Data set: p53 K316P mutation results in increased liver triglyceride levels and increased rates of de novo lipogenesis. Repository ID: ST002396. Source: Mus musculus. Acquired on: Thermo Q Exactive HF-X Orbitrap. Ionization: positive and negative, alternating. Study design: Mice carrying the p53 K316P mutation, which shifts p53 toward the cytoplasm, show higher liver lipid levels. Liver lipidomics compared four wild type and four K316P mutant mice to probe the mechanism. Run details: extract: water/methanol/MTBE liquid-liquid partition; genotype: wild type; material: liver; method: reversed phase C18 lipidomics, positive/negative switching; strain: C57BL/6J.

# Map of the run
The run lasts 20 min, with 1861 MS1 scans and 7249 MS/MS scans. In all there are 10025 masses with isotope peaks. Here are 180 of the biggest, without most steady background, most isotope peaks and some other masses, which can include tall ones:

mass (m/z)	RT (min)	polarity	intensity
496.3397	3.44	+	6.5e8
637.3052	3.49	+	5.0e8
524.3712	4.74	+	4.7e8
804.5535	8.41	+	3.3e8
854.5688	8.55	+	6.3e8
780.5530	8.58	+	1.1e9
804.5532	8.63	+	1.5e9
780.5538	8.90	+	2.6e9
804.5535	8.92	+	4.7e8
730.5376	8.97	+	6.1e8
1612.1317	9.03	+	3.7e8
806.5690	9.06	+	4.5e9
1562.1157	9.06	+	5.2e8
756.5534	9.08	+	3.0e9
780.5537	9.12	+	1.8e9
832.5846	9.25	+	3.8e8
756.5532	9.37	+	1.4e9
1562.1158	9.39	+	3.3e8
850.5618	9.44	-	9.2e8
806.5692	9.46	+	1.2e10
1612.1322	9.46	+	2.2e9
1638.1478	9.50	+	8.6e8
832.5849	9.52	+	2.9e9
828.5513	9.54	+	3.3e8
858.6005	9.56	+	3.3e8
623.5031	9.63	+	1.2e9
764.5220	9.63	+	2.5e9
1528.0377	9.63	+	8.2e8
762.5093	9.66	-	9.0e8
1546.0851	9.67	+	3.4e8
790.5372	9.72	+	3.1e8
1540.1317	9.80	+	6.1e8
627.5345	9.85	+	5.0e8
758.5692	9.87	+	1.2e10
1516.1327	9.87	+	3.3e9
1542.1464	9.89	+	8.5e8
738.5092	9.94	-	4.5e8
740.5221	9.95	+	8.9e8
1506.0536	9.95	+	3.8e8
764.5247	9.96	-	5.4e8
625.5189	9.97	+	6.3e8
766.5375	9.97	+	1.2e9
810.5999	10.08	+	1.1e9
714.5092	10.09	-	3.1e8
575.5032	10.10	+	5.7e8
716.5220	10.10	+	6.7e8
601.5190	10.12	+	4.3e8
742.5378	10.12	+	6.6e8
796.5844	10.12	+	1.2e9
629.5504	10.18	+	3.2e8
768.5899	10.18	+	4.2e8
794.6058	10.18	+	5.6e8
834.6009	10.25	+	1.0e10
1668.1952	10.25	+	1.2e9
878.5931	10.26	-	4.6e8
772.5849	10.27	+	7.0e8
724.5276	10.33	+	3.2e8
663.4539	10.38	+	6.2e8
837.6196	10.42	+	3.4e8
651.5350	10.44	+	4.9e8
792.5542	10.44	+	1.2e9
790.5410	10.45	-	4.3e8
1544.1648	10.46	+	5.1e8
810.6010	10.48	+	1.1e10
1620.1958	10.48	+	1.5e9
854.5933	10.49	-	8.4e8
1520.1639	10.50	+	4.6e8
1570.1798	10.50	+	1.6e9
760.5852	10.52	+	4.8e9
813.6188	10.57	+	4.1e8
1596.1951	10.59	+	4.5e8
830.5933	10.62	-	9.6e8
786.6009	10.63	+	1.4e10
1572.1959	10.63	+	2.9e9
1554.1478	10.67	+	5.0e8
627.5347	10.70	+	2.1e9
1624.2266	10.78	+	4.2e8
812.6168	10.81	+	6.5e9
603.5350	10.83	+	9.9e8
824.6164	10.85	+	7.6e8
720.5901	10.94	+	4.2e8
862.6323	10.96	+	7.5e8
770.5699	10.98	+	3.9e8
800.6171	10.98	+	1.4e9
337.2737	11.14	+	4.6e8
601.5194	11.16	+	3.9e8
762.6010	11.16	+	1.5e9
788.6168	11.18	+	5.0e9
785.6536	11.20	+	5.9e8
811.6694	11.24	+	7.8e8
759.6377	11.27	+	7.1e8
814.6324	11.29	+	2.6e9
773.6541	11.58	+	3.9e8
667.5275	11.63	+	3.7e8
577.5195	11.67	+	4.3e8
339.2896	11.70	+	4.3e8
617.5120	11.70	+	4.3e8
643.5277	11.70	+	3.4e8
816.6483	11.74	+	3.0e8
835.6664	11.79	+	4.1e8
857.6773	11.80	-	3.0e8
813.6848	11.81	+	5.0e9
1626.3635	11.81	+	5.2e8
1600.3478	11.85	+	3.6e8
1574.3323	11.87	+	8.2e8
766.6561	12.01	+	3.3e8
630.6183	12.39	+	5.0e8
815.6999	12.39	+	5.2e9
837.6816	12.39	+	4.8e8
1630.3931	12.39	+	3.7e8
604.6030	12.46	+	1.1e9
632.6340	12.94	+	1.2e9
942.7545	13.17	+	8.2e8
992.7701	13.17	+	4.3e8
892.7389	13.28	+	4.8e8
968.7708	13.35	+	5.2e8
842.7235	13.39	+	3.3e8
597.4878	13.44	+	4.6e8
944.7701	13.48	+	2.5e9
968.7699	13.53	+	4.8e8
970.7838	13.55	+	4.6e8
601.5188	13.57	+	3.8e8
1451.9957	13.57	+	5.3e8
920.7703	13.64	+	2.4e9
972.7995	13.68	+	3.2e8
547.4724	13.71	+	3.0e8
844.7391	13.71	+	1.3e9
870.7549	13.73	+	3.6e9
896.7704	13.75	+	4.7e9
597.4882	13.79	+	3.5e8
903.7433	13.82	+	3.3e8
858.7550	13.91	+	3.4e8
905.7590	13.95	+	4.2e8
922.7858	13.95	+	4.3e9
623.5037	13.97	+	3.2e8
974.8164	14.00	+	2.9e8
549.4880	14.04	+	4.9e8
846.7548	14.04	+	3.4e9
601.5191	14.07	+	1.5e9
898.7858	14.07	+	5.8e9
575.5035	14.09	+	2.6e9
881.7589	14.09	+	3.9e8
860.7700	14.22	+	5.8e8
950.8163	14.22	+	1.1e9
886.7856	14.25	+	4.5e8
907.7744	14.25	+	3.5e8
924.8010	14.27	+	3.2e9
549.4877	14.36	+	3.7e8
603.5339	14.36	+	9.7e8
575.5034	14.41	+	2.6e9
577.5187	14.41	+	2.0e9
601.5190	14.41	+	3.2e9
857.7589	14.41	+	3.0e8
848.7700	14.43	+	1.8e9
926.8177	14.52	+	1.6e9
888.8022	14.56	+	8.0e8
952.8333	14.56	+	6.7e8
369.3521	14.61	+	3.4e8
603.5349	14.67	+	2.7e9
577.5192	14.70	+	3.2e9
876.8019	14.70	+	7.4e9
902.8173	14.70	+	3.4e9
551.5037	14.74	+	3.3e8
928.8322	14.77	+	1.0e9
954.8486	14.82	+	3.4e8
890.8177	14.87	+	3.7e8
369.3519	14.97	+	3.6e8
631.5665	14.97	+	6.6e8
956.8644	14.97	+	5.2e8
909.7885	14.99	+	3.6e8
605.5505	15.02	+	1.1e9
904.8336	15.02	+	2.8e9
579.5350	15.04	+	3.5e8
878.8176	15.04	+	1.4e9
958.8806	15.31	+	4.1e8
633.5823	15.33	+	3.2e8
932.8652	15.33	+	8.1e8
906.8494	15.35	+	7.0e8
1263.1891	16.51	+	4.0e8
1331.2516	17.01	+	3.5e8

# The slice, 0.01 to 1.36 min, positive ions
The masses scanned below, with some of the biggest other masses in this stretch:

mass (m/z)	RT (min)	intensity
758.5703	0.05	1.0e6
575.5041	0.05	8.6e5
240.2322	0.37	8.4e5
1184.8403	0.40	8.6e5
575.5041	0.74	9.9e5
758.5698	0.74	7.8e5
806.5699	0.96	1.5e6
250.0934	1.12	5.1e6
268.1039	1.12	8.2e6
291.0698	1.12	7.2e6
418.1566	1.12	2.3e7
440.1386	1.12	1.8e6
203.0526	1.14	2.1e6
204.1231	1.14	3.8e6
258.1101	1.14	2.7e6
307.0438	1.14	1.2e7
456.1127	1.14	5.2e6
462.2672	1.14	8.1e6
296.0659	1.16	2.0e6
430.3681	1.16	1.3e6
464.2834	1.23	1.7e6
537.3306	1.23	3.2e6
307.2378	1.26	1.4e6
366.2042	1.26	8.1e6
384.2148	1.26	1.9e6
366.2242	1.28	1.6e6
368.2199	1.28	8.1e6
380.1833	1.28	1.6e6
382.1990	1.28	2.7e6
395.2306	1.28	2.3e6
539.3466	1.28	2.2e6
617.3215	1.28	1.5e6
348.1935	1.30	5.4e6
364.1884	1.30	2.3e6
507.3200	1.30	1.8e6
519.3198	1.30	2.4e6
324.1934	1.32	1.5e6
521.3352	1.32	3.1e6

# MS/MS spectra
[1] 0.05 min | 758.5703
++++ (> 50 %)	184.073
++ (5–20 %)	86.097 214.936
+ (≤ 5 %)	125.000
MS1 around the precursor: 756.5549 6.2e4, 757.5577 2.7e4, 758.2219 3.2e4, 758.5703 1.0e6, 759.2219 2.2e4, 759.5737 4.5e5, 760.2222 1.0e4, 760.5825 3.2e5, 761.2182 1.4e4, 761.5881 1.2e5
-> PC 34:2, C42H80NO8P, [M+H]+; phosphatidylcholine by its class-specific fragments.

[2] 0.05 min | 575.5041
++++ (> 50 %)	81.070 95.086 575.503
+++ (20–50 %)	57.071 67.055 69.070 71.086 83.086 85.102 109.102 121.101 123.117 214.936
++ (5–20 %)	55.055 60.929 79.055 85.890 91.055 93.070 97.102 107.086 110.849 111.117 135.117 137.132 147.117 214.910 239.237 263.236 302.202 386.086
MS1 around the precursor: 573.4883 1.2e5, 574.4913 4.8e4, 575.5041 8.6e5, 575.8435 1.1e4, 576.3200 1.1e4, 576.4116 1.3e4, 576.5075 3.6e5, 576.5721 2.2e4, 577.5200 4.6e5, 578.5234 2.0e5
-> Composition C37H67O4+; not identified further. Confidence 1.00. Class: Glycerolipids.

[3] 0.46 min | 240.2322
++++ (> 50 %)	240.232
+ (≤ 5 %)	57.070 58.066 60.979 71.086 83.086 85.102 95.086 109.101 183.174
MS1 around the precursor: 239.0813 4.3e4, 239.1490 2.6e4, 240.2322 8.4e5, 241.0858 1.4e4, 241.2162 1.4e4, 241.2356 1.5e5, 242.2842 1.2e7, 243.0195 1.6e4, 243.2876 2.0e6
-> Fragments: 183.174 C12H23O+, 58.066 C3H8N+. Composition C15H30NO+; not identified further. Confidence 1.00.

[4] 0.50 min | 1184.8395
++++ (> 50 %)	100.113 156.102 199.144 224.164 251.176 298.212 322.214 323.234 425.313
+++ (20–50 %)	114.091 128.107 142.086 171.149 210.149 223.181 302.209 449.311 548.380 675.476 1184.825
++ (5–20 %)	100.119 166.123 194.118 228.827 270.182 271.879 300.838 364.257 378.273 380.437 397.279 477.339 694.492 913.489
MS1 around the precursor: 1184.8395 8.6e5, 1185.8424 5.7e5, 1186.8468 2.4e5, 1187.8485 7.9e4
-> Composition C62H110N11O11+; not identified further. Confidence 0.92.

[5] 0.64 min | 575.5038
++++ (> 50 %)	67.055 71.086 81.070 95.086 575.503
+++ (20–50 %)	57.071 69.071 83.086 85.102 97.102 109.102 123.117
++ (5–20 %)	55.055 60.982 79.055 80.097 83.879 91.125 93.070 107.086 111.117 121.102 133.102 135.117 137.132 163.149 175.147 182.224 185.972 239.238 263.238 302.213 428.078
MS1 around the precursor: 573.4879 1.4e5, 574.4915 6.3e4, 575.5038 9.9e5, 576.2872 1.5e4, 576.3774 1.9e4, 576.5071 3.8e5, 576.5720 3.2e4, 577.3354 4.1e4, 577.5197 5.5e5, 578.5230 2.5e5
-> Composition C37H67O4+; not identified further. Confidence 1.00.

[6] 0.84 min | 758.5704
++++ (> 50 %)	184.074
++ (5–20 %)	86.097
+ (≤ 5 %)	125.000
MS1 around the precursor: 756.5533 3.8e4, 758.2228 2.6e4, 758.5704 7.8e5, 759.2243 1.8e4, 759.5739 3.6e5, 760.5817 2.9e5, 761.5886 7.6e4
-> Assigned ions: 184.074 C5H15NO4P+, 86.097 C5H12N+. Lipid: PC 34:2 (C42H80NO8P, [M+H]+).

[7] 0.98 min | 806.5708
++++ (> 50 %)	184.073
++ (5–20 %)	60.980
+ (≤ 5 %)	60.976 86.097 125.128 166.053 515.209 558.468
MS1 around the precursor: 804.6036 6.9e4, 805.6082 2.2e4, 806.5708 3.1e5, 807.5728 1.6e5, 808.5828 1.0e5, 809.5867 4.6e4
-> [M+H]+ of PC 38:6, C46H80NO8P (rule-based lipid annotation).

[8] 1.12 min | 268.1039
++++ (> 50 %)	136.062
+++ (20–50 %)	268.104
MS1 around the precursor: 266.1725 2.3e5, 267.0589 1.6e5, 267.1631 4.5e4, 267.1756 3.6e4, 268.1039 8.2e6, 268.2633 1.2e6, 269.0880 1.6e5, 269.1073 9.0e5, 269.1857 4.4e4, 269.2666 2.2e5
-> [M+H]+ of C10H13N5O4: Adenosine, Nc1ncnc2c1ncn2C1OC(CO)C(O)C1O. Confidence 0.91. Class: Purine nucleosides.
Ranked candidates for C10H13N5O4 [M+H]+:
- Adenosine, Nc1ncnc2c1ncn2C1OC(CO)C(O)C1O (91%)
- none of these (9%)

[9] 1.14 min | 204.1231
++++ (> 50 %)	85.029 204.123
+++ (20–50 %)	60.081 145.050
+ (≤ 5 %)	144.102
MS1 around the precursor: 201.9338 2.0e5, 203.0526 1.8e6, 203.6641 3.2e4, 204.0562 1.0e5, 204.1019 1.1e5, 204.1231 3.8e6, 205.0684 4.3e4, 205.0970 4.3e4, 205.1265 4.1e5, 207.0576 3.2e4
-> Assigned product ions: 145.050 C6H9O4+, 85.029 C4H5O2+, 60.081 C3H10N+. Composition C9H18NO4+; not identified further. Confidence 1.00. Class: Carboxylic acids and derivatives.

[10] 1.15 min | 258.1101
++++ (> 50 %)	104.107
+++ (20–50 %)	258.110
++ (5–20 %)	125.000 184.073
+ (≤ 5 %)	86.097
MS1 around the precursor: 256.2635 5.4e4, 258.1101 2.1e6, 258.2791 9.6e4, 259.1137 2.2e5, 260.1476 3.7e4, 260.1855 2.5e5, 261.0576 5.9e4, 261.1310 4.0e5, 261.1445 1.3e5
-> Losses: C3H6O2 (methyl acetate or propionic acid) to 184.073. Diagnostic: 184.073 phosphocholine head group, 104.107 choline. Glycero-3-phosphocholine, C8H20NO6P, [M+H]+, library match (level 2). SMILES C[N+](C)(C)CCOP(=O)([O-])OCC(O)CO

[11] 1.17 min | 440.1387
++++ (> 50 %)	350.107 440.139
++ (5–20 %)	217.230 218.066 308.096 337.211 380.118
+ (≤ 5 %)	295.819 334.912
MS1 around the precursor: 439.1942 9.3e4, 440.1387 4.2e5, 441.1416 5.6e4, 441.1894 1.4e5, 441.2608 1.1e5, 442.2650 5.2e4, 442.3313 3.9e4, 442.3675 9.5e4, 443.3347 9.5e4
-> C15H23N5NaO9+; most likely C15H23N5O9 as [M+Na]+. No structure assigned. Another ion of the same compound would help confirm this. Confidence 0.74.

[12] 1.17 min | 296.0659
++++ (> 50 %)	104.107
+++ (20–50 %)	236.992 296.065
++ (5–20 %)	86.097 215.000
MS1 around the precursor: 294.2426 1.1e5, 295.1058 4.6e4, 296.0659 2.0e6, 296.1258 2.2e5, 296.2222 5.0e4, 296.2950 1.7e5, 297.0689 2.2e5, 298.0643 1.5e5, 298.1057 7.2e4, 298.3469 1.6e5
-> Elutes with scan 10, and the two masses fit one molecule, C8H20NO6P, as [M+H]+ there and [M+K]+ here. Fragments: 236.992 C5H11KO6P+, 104.107 C5H14NO+, 86.097 C5H12N+. [M+K]+ of C8H20NO6P: Glycero-3-phosphocholine, C[N+](C)(C)CCOP(=O)([O-])OCC(O)CO. Confidence 0.95. Class: Glycerophospholipids.
Ranked candidates for C8H20NO6P [M+K]+:
- Glycero-3-phosphocholine, C[N+](C)(C)CCOP(=O)([O-])OCC(O)CO (95%)
- none of these (5%)

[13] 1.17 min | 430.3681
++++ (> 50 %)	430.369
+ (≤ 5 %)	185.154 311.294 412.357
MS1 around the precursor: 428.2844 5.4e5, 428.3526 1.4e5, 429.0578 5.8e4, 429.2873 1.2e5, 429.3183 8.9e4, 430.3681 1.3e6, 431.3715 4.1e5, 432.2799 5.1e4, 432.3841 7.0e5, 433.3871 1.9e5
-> Composition C28H48NO2+; not identified further. Confidence 0.99.

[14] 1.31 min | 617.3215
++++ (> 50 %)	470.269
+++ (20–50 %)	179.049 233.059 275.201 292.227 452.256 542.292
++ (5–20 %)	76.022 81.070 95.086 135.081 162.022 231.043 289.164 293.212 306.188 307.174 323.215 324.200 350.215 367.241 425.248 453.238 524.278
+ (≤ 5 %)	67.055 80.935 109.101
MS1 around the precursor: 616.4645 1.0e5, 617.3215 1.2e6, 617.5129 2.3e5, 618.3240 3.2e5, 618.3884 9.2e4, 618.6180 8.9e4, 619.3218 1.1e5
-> Precursor loses C2H5NO2 to 542.292. By mass alone: 135.081 C9H11O+, 95.086 C7H11+, 81.070 C6H9+.

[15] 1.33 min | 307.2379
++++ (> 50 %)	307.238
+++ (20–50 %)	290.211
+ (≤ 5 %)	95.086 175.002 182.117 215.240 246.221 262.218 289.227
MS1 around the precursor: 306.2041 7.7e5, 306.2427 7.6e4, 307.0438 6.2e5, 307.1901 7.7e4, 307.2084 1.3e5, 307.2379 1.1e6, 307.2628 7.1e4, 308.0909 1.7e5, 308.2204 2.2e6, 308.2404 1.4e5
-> Peaks explained: 290.211 C18H28NO2+, 289.227 C18H29N2O+, 246.221 C17H28N+, 95.086 C7H11+. Composition C18H31N2O2+; not identified further. Confidence 1.00.

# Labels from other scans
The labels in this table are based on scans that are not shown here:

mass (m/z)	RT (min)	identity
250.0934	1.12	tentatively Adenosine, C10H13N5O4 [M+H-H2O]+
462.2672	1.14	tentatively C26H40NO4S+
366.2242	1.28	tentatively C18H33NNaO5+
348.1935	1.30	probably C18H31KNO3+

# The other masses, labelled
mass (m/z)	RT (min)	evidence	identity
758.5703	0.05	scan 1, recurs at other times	PC 34:2, C42H80NO8P [M+H]+ (perhaps background, or a peak's tail)
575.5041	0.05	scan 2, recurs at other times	C37H67O4+ (perhaps background, or a peak's tail)
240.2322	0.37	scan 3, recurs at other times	C15H30NO+ (perhaps background, or a peak's tail)
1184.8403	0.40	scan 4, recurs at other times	C62H110N11O11+ (perhaps background, or a peak's tail)
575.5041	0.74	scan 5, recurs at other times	C37H67O4+ (perhaps background, or a peak's tail)
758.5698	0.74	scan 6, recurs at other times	PC 34:2, C42H80NO8P [M+H]+ (perhaps background, or a peak's tail)
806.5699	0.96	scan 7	PC 38:6, C46H80NO8P [M+H]+
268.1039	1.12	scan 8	Adenosine, C10H13N5O4 [M+H]+
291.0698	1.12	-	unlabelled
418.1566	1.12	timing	probably [M+H]+ of the molecule that gives 440.1386 (C15H23N5O9)
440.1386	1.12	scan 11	probably C15H23N5O9 [M+Na]+
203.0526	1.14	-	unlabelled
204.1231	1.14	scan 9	C9H18NO4+
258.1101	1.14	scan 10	putatively Glycero-3-phosphocholine, C8H20NO6P [M+H]+
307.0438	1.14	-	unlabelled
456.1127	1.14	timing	probably [M+K]+ of the molecule that gives 440.1386 (C15H23N5O9)
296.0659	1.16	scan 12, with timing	probably [M+K]+ of the molecule that gives 258.1101 (putatively Glycero-3-phosphocholine)
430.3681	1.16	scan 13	C28H48NO2+
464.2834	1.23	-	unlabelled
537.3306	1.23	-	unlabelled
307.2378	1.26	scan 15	C18H31N2O2+
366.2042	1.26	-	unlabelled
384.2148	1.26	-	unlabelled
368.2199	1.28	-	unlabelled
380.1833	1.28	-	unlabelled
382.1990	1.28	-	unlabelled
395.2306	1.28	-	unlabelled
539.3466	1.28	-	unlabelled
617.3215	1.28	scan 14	unlabelled
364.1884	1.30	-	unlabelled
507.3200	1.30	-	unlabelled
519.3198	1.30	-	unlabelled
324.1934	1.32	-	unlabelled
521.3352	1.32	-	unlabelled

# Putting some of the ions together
- At 1.12 min, 3 masses probably come from one molecule, C15H23N5O9: 440.1386 [M+Na]+, 418.1566 [M+H]+ and 456.1127 [M+K]+.
- At 1.14 min, 2 masses probably come from one molecule, putatively Glycero-3-phosphocholine (C8H20NO6P): 258.1101 [M+H]+ and 296.0659 [M+K]+.